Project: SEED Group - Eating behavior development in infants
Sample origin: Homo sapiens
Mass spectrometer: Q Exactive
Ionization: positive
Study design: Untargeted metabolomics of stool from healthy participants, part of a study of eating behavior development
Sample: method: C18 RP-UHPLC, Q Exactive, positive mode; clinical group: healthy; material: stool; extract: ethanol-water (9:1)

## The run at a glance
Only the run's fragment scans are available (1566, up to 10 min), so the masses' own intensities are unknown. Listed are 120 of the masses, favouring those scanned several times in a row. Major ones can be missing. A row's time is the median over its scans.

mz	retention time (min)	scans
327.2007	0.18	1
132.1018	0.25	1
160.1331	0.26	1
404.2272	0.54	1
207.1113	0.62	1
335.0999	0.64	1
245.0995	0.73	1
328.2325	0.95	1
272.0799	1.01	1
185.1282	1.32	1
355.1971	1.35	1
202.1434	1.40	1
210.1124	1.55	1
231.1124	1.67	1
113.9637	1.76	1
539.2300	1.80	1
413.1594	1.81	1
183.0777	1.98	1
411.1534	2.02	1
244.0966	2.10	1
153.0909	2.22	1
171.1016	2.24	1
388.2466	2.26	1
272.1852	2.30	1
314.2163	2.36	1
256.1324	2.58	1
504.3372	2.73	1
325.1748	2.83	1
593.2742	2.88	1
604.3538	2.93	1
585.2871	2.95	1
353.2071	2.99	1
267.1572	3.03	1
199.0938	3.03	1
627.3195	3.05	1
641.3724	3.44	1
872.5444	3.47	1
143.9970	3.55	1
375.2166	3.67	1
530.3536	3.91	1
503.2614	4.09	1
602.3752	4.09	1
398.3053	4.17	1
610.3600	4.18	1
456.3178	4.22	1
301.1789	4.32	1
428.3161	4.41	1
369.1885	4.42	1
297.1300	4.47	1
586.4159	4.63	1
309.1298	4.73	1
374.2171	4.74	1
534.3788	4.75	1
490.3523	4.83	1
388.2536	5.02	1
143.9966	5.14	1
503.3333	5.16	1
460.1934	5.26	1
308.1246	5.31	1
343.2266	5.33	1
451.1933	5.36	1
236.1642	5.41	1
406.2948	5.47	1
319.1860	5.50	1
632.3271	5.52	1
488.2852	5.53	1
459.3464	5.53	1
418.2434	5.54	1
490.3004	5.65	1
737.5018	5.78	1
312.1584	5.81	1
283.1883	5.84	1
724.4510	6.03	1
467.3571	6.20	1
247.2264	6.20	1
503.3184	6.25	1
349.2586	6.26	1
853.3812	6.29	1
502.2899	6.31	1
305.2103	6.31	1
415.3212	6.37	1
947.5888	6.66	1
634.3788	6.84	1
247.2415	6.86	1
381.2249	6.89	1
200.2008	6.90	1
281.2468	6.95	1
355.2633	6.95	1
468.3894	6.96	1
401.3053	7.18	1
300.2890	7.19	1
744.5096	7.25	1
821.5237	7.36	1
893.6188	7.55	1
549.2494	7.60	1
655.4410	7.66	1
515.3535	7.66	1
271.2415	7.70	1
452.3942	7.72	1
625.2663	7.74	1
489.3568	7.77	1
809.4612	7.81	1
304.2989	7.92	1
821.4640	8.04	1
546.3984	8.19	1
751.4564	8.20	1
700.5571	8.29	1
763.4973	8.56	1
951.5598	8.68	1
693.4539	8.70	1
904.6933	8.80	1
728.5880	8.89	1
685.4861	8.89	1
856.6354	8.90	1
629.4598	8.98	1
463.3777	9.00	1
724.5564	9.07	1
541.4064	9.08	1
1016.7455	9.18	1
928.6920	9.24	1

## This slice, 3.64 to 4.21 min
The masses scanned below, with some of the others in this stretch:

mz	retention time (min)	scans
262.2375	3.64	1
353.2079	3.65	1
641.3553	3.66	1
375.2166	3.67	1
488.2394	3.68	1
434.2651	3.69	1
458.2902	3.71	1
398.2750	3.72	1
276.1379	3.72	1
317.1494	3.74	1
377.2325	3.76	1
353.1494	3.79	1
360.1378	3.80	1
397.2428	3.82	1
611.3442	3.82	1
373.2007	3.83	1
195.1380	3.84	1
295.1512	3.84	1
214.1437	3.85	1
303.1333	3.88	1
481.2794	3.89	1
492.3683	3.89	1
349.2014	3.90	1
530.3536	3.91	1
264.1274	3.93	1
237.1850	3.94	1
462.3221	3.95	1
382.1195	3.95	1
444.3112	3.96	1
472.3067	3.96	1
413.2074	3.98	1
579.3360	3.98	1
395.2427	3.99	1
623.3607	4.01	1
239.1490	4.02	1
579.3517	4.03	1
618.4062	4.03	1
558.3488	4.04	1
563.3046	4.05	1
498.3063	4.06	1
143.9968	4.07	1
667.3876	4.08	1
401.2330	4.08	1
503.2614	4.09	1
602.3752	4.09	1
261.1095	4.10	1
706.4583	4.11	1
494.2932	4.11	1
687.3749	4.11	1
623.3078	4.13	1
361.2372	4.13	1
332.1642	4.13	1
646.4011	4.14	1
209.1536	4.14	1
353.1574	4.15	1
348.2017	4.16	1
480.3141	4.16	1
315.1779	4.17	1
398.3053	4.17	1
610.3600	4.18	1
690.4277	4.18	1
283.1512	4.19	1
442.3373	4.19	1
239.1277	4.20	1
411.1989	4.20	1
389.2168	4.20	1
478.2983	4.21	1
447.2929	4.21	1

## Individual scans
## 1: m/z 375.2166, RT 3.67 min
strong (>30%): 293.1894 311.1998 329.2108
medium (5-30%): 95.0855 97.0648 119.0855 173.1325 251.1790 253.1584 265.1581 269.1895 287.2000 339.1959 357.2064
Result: C22H31O5+; most likely C22H30O5 as [M+H]+. No structure assigned.
Assigned peaks:
95.0855: C7H11+
97.0648: C6H9O+
119.0855: C9H11+
173.1325: C13H17+
251.1790: C19H23+
253.1584: C18H21O+
265.1581: C19H21O+
269.1895: C19H25O+
287.2000: C19H27O2+
293.1894: C21H25O+
311.1998: C21H27O2+
329.2108: C21H29O3+
339.1959: C22H27O3+
357.2064: C22H29O4+

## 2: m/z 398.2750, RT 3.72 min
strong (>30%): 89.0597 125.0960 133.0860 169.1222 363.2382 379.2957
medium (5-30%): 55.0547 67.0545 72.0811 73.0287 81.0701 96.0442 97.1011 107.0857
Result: Best ion formula, uncertain: C18H40NO8+. A better scan would help confirm this.
Assigned peaks:
55.0547: C4H7+
67.0545: C5H7+
73.0287: C3H5O2+
81.0701: C6H9+
89.0597: C4H9O2+
97.1011: C7H13+
107.0857: C8H11+
125.0960: C8H13O+
169.1222: C10H17O2+
363.2382: C18H35O7+

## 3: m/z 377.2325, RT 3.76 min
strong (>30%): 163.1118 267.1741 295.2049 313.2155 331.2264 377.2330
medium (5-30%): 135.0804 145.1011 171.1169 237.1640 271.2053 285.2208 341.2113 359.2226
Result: The ion is C22H33O5+.
Assigned peaks:
135.0804: C9H11O+
145.1011: C11H13+
163.1118: C11H15O+
171.1169: C13H15+
267.1741: C19H23O+
271.2053: C19H27O+
285.2208: C20H29O+
295.2049: C21H27O+
313.2155: C21H29O2+
331.2264: C21H31O3+
341.2113: C22H29O3+
359.2226: C22H31O4+
377.2330: C22H33O5+ precursor

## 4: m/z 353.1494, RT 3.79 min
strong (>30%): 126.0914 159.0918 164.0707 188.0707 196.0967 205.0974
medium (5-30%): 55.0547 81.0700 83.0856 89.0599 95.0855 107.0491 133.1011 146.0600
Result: Best ion formula, uncertain: C20H21N2O4+.
Assigned peaks:
55.0547: C4H7+
81.0700: C6H9+
83.0856: C6H11+
95.0855: C7H11+
107.0491: C7H7O+
126.0914: C7H12NO+
146.0600: C9H8NO+
159.0918: C10H11N2+
164.0707: C9H10NO2+
188.0707: C11H10NO2+
196.0967: C10H14NO3+
205.0974: C11H13N2O2+

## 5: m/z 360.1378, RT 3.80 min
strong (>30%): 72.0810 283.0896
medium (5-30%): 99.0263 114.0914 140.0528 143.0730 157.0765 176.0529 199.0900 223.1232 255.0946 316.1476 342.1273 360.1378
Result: C18H22N3O3S+; most likely C18H21N3O3S as [M+H]+. No structure assigned.
Assigned peaks:
72.0810: C4H10N+
99.0263: C5H7S+
114.0914: C6H12NO+
140.0528: C7H10NS+
157.0765: C10H9N2+
176.0529: C10H10NS+
199.0900: C9H15N2OS+
223.1232: C15H15N2+
255.0946: C15H15N2S+
283.0896: C16H15N2OS+
316.1476: C17H22N3OS+
342.1273: C18H20N3O2S+
360.1378: C18H22N3O3S+ precursor

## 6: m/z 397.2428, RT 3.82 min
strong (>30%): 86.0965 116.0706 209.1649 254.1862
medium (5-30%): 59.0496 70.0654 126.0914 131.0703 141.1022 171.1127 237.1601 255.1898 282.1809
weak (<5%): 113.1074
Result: Fragments with one fitting formula: 126.0914 C7H12NO+, 116.0706 C5H10NO2+, 86.0965 C5H12N+, 70.0654 C4H8N+, 59.0496 C3H7O+. No confident formula. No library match.

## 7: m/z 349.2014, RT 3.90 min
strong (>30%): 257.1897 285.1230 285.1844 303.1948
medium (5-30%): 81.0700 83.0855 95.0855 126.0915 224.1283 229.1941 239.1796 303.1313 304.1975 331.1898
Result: C20H29O5+; most likely C20H28O5 as [M+H]+. No structure assigned.
Assigned peaks:
81.0700: C6H9+
83.0855: C6H11+
95.0855: C7H11+
229.1941: C17H25+
239.1796: C18H23+
257.1897: C18H25O+
285.1844: C19H25O2+
303.1948: C19H27O3+
331.1898: C20H27O4+
Candidates for C20H28O5 [M+H]+, with the chance of each:
Gibberellin A53, C=C1CC23CC1(O)CCC2C1(C)CCCC(C)(C(=O)O)C1C3C(=O)O (9%)
C=C1CC23CC1CCC2C1(CO)CCCC(C)(C(=O)O)C1C3C(=O)O (7%)
C=C1CC2(C=O)CC1CCC2C1(C)CCCC(C)(C(=O)O)C1C(=O)O (3%)
something else (81%)

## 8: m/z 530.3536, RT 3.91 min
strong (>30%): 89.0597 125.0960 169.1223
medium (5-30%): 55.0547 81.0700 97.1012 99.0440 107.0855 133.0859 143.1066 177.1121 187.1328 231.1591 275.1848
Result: C24H52NO11+; most likely C24H48O11 as [M+NH4]+. No structure assigned.
Assigned peaks:
55.0547: C4H7+
81.0700: C6H9+
89.0597: C4H9O2+
97.1012: C7H13+
99.0440: C5H7O2+
107.0855: C8H11+
125.0960: C8H13O+
143.1066: C8H15O2+
169.1223: C10H17O2+
177.1121: C8H17O4+
187.1328: C10H19O3+
231.1591: C12H23O4+
275.1848: C14H27O5+

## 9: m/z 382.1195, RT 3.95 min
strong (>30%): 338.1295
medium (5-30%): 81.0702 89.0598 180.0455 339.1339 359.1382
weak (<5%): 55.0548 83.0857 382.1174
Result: Neutral losses: CO2 to 338.1295. Fragments with one fitting formula: 89.0598 C4H9O2+, 81.0702 C6H9+. No confident formula. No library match.

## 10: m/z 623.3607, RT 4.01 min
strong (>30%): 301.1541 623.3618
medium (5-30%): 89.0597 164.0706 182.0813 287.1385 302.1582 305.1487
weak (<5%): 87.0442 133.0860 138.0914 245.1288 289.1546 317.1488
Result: The ion is C28H56NaO13+. This ion alone may not settle the call.

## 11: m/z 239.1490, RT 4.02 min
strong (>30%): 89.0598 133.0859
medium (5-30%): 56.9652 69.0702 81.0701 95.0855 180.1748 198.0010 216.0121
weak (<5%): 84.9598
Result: Likely pentaethylene glycol, OCCOCCOCCOCCOCCO (C10H22O6, [M+H]+).
Assigned peaks:
69.0702: C5H9+
81.0701: C6H9+
89.0598: C4H9O2+ (*CCOCCO)
95.0855: C7H11+
Candidates for C10H22O6 [M+H]+, with the chance of each:
pentaethylene glycol, OCCOCCOCCOCCOCCO (76%)
something else (24%)

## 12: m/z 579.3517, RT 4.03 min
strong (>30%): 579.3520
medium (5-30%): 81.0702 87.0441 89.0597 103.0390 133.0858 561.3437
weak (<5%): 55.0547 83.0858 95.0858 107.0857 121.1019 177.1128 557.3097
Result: Best ion formula, uncertain: C32H51O9+.
Assigned peaks:
55.0547: C4H7+
81.0702: C6H9+
83.0858: C6H11+
87.0441: C4H7O2+
95.0858: C7H11+
103.0390: C4H7O3+
107.0857: C8H11+
561.3437: C32H49O8+
579.3520: C32H51O9+ precursor

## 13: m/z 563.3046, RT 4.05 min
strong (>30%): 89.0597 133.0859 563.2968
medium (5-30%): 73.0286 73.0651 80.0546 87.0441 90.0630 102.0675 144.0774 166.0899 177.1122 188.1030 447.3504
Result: C25H48NaO12+; most likely C25H48O12 as [M+Na]+. No structure assigned. This ion alone may not settle the call.
Assigned peaks:
73.0286: C3H5O2+
73.0651: C4H9O+
87.0441: C4H7O2+
89.0597: C4H9O2+
177.1122: C8H17O4+

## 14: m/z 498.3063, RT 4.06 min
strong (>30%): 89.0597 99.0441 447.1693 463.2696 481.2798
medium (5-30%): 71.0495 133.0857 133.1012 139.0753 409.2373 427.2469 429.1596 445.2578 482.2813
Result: C26H44NO8+; most likely C26H40O8 as [M+NH4]+. No structure assigned.
Assigned peaks:
71.0495: C4H7O+
89.0597: C4H9O2+
99.0441: C5H7O2+
139.0753: C8H11O2+
409.2373: C26H33O4+
427.2469: C26H35O5+
445.2578: C26H37O6+
463.2696: C26H39O7+
481.2798: C26H41O8+

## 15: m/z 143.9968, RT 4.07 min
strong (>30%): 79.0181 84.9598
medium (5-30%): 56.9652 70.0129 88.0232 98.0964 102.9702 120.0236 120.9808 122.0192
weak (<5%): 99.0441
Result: Reads as inorganic or metal-containing ion. A better scan would help confirm this.

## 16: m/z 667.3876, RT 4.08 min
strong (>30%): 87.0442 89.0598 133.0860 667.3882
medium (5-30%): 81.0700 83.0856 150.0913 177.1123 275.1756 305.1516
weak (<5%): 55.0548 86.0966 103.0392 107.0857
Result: Fragments with one fitting formula: 107.0857 C8H11+, 103.0392 C4H7O3+, 89.0598 C4H9O2+, 87.0442 C4H7O2+, 86.0966 C5H12N+, 83.0856 C6H11+, 81.0700 C6H9+, 55.0548 C4H7+. No confident formula. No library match.

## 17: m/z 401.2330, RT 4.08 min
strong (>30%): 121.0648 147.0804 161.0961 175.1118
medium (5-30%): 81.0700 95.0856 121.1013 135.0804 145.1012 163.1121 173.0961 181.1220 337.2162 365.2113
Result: C24H33O5+; most likely C24H32O5 as [M+H]+. No structure assigned.
Assigned peaks:
81.0700: C6H9+
95.0856: C7H11+
121.0648: C8H9O+
135.0804: C9H11O+
145.1012: C11H13+
147.0804: C10H11O+
161.0961: C11H13O+
163.1121: C11H15O+
173.0961: C12H13O+
175.1118: C12H15O+
181.1220: C11H17O2+
337.2162: C23H29O2+
365.2113: C24H29O3+

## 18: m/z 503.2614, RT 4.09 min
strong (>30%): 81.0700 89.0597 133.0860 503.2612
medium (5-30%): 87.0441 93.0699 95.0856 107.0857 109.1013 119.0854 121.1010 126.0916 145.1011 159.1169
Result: Appears at about the same time as scan 14, and together they fit one molecule, C26H40O8, as [M+NH4]+ there and [M+Na]+ here. Without that clue: Fragments with one fitting formula: 159.1169 C12H15+, 145.1011 C11H13+, 126.0916 C7H12NO+, 119.0854 C9H11+, 109.1013 C8H13+, 107.0857 C8H11+, 95.0856 C7H11+, 93.0699 C7H9+, 89.0597 C4H9O2+, 87.0441 C4H7O2+, 81.0700 C6H9+. No confident formula. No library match.

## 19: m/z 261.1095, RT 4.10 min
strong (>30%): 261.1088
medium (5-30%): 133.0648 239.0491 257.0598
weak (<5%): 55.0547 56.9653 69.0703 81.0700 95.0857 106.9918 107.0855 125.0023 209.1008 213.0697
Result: Best ion formula, uncertain: C13H18NaO4+. This ion alone may not settle the call.

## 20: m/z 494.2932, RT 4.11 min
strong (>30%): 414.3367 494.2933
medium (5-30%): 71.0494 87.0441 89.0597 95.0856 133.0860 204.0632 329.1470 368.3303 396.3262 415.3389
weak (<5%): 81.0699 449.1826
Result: Best ion formula, uncertain: C27H44NO5S+. A better scan would help confirm this.
Assigned peaks:
71.0494: C4H7O+
81.0699: C6H9+
87.0441: C4H7O2+
95.0856: C7H11+
368.3303: C26H42N+
396.3262: C27H42NO+
414.3367: C27H44NO2+
494.2933: C27H44NO5S+ precursor

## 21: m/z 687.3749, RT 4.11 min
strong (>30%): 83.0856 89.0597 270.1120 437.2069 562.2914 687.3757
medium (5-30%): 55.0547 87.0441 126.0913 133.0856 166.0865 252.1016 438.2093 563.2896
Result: Fragments with one fitting formula: 89.0597 C4H9O2+, 87.0441 C4H7O2+, 83.0856 C6H11+, 55.0547 C4H7+. No confident formula. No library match.

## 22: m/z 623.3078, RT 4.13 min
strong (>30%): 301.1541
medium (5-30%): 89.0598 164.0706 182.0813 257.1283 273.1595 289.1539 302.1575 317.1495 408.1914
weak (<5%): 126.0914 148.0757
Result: C33H43N4O8+; most likely C33H42N4O8 as [M+H]+. No structure assigned.
Assigned peaks:
126.0914: C7H12NO+
148.0757: C9H10NO+
164.0706: C9H10NO2+
182.0813: C9H12NO3+
257.1283: C15H17N2O2+
273.1595: C16H21N2O2+
289.1539: C16H21N2O3+
301.1541: C17H21N2O3+
317.1495: C17H21N2O4+
408.1914: C23H26N3O4+

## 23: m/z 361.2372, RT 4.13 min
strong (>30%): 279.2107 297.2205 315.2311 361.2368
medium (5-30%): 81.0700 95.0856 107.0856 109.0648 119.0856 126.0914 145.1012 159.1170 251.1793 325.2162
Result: The ion is C22H33O4+.
Assigned peaks:
81.0700: C6H9+
95.0856: C7H11+
107.0856: C8H11+
109.0648: C7H9O+
119.0856: C9H11+
145.1012: C11H13+
159.1170: C12H15+
251.1793: C19H23+
279.2107: C21H27+
297.2205: C21H29O+
315.2311: C21H31O2+
325.2162: C22H29O2+
361.2368: C22H33O4+ precursor

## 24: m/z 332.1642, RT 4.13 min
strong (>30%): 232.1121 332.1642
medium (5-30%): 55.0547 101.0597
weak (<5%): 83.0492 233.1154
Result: C22H22NO2+; most likely C22H22NO2 as [M]+. No structure assigned.
Assigned peaks:
55.0547: C4H7+
83.0492: C5H7O+
101.0597: C5H9O2+
232.1121: C17H14N+
332.1642: C22H22NO2+ precursor
Candidates for C22H22NO2 [M]+, with the chance of each:
5-(3,5-diphenylpyridin-1-ium-1-yl)pentanoic acid, O=C(O)CCCC[n+]1cc(-c2ccccc2)cc(-c2ccccc2)c1 (48%)
O=C(O)CCCC[n+]1ccc(C=Cc2cccc3ccccc23)cc1 (in silico) (6%)
something else (46%)

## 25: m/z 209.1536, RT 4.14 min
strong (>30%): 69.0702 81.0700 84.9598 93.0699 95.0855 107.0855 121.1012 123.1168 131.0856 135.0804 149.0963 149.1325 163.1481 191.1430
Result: The ion is C13H21O2+.
Assigned peaks:
69.0702: C5H9+
81.0700: C6H9+
93.0699: C7H9+
95.0855: C7H11+
107.0855: C8H11+
123.1168: C9H15+
131.0856: C10H11+
135.0804: C9H11O+
149.0963: C10H13O+
149.1325: C11H17+
163.1481: C12H19+
191.1430: C13H19O+

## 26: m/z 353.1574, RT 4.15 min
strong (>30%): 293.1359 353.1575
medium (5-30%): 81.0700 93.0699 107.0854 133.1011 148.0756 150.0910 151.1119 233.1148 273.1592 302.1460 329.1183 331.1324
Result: C16H26NaO7+; most likely C16H26O7 as [M+Na]+. No structure assigned. A better scan would help confirm this.
Assigned peaks:
81.0700: C6H9+
93.0699: C7H9+
107.0854: C8H11+
151.1119: C10H15O+
233.1148: C12H18NaO3+
293.1359: C14H22NaO5+
353.1575: C16H26NaO7+ precursor

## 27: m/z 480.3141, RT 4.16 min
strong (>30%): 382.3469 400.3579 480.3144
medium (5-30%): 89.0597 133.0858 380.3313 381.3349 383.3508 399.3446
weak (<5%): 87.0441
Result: Best ion formula, uncertain: C27H46NO4S+.
Assigned peaks:
87.0441: C4H7O2+
380.3313: C27H42N+
381.3349: C24H45O3+
382.3469: C27H44N+
400.3579: C27H46NO+
480.3144: C27H46NO4S+ precursor

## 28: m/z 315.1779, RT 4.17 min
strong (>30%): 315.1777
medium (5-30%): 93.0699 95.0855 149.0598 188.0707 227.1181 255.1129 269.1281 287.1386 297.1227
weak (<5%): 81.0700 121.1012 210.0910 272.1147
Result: Probably not a sample metabolite as such: calcium adduct ion, CaC14H31N2OS+.

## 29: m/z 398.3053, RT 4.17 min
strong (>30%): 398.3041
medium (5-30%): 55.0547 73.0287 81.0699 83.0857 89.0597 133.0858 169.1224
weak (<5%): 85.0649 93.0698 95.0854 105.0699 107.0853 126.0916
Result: Best ion formula, uncertain: C26H40NO2+.
Assigned peaks:
55.0547: C4H7+
73.0287: C3H5O2+
81.0699: C6H9+
83.0857: C6H11+
85.0649: C5H9O+
93.0698: C7H9+
95.0854: C7H11+
105.0699: C8H9+
107.0853: C8H11+
126.0916: C7H12NO+
169.1224: C10H17O2+
398.3041: C26H40NO2+ precursor

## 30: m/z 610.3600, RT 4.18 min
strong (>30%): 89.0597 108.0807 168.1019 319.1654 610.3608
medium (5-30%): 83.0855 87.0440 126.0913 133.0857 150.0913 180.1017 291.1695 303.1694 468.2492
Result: Best ion formula, uncertain: C33H48N5O6+.
Assigned peaks:
83.0855: C6H11+
87.0440: C4H7O2+
108.0807: C7H10N+
126.0913: C7H12NO+
150.0913: C9H12NO+
168.1019: C9H14NO2+
180.1017: C10H14NO2+
291.1695: C16H23N2O3+
303.1694: C17H23N2O3+
319.1654: C17H23N2O4+
468.2492: C26H34N3O5+
610.3608: C33H48N5O6+ precursor

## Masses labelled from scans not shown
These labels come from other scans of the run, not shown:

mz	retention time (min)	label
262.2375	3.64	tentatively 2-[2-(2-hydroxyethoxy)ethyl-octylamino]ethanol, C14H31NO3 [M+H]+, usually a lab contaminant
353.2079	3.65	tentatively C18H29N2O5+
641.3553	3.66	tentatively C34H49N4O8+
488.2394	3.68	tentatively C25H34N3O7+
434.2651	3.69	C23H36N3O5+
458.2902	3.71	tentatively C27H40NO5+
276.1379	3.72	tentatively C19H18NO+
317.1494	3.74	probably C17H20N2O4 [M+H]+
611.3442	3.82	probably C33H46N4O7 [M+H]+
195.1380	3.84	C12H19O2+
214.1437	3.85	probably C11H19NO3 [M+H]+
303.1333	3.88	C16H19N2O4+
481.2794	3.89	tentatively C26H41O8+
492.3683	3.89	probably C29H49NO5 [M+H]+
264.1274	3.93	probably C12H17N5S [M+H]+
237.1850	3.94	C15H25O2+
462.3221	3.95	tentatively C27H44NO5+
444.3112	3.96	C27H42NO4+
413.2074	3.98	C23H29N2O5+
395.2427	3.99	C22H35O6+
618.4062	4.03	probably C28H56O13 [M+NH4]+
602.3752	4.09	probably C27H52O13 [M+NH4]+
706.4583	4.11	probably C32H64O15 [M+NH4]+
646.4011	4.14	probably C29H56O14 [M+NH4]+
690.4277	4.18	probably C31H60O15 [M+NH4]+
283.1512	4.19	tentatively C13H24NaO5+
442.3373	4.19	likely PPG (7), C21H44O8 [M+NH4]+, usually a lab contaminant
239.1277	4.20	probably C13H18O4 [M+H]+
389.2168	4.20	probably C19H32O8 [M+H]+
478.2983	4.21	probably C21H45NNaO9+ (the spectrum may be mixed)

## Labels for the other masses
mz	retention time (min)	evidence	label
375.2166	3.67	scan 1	probably C22H30O5 [M+H]+
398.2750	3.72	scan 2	tentatively C18H40NO8+
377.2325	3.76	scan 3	C22H33O5+
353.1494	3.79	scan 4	tentatively C20H21N2O4+
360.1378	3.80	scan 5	probably C18H21N3O3S [M+H]+
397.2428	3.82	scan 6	unassigned
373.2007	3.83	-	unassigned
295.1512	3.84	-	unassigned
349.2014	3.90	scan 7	probably C20H28O5 [M+H]+
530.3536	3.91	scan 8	probably C24H48O11 [M+NH4]+
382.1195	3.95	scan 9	unassigned
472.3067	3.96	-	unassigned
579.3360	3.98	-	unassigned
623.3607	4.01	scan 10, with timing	probably [M+Na]+ of the molecule that gives 618.4062 (C28H56O13)
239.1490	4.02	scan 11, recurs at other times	likely pentaethylene glycol, C10H22O6 [M+H]+, usually a lab contaminant (perhaps background, or a peak's tail)
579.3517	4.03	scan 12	tentatively C32H51O9+
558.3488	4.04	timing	probably [M+NH4]+ of the molecule that gives 563.3046 (C25H48O12)
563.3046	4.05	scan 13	probably C25H48O12 [M+Na]+
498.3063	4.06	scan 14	probably C26H40O8 [M+NH4]+
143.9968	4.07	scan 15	probably an inorganic or metal-containing ion
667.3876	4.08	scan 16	unassigned
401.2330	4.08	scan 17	probably C24H32O5 [M+H]+
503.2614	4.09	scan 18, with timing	probably [M+Na]+ of the molecule that gives 498.3063 (C26H40O8)
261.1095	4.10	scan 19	tentatively C13H18NaO4+
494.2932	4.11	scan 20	tentatively C27H44NO5S+
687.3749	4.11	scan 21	unassigned
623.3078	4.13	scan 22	probably C33H42N4O8 [M+H]+
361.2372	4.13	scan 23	C22H33O4+
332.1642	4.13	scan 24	probably C22H22NO2 [M]+
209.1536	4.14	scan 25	C13H21O2+
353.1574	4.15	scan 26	probably C16H26O7 [M+Na]+
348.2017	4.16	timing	probably [M+NH4]+ of the molecule that gives 353.1574 (C16H26O7)
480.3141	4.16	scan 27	tentatively C27H46NO4S+
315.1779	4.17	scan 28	probably a calcium adduct ion
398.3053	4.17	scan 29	tentatively C26H40NO2+
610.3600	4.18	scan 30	tentatively C33H48N5O6+
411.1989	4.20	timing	probably [M+Na]+ of the molecule that gives 389.2168 (C19H32O8)
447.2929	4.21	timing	probably [M+Na]+ of the molecule that gives 442.3373 (likely PPG (7)), usually a lab contaminant

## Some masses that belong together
- At 4.03 min, 2 masses probably come from one molecule, C28H56O13: 618.4062 [M+NH4]+ and 623.3607 [M+Na]+.
- At 4.05 min, 2 masses probably come from one molecule, C25H48O12: 563.3046 [M+Na]+ and 558.3488 [M+NH4]+.
- At 4.06 min, 2 masses probably come from one molecule, C26H40O8: 498.3063 [M+NH4]+ and 503.2614 [M+Na]+.
- At 4.15 min, 2 masses probably come from one molecule, C16H26O7: 353.1574 [M+Na]+ and 348.2017 [M+NH4]+.
- At 4.19 min, 2 masses probably come from one molecule, likely PPG (7) (C21H44O8), usually a lab contaminant: 442.3373 [M+NH4]+ and 447.2929 [M+Na]+.
- At 4.20 min, 2 masses probably come from one molecule, C19H32O8: 389.2168 [M+H]+ and 411.1989 [M+Na]+.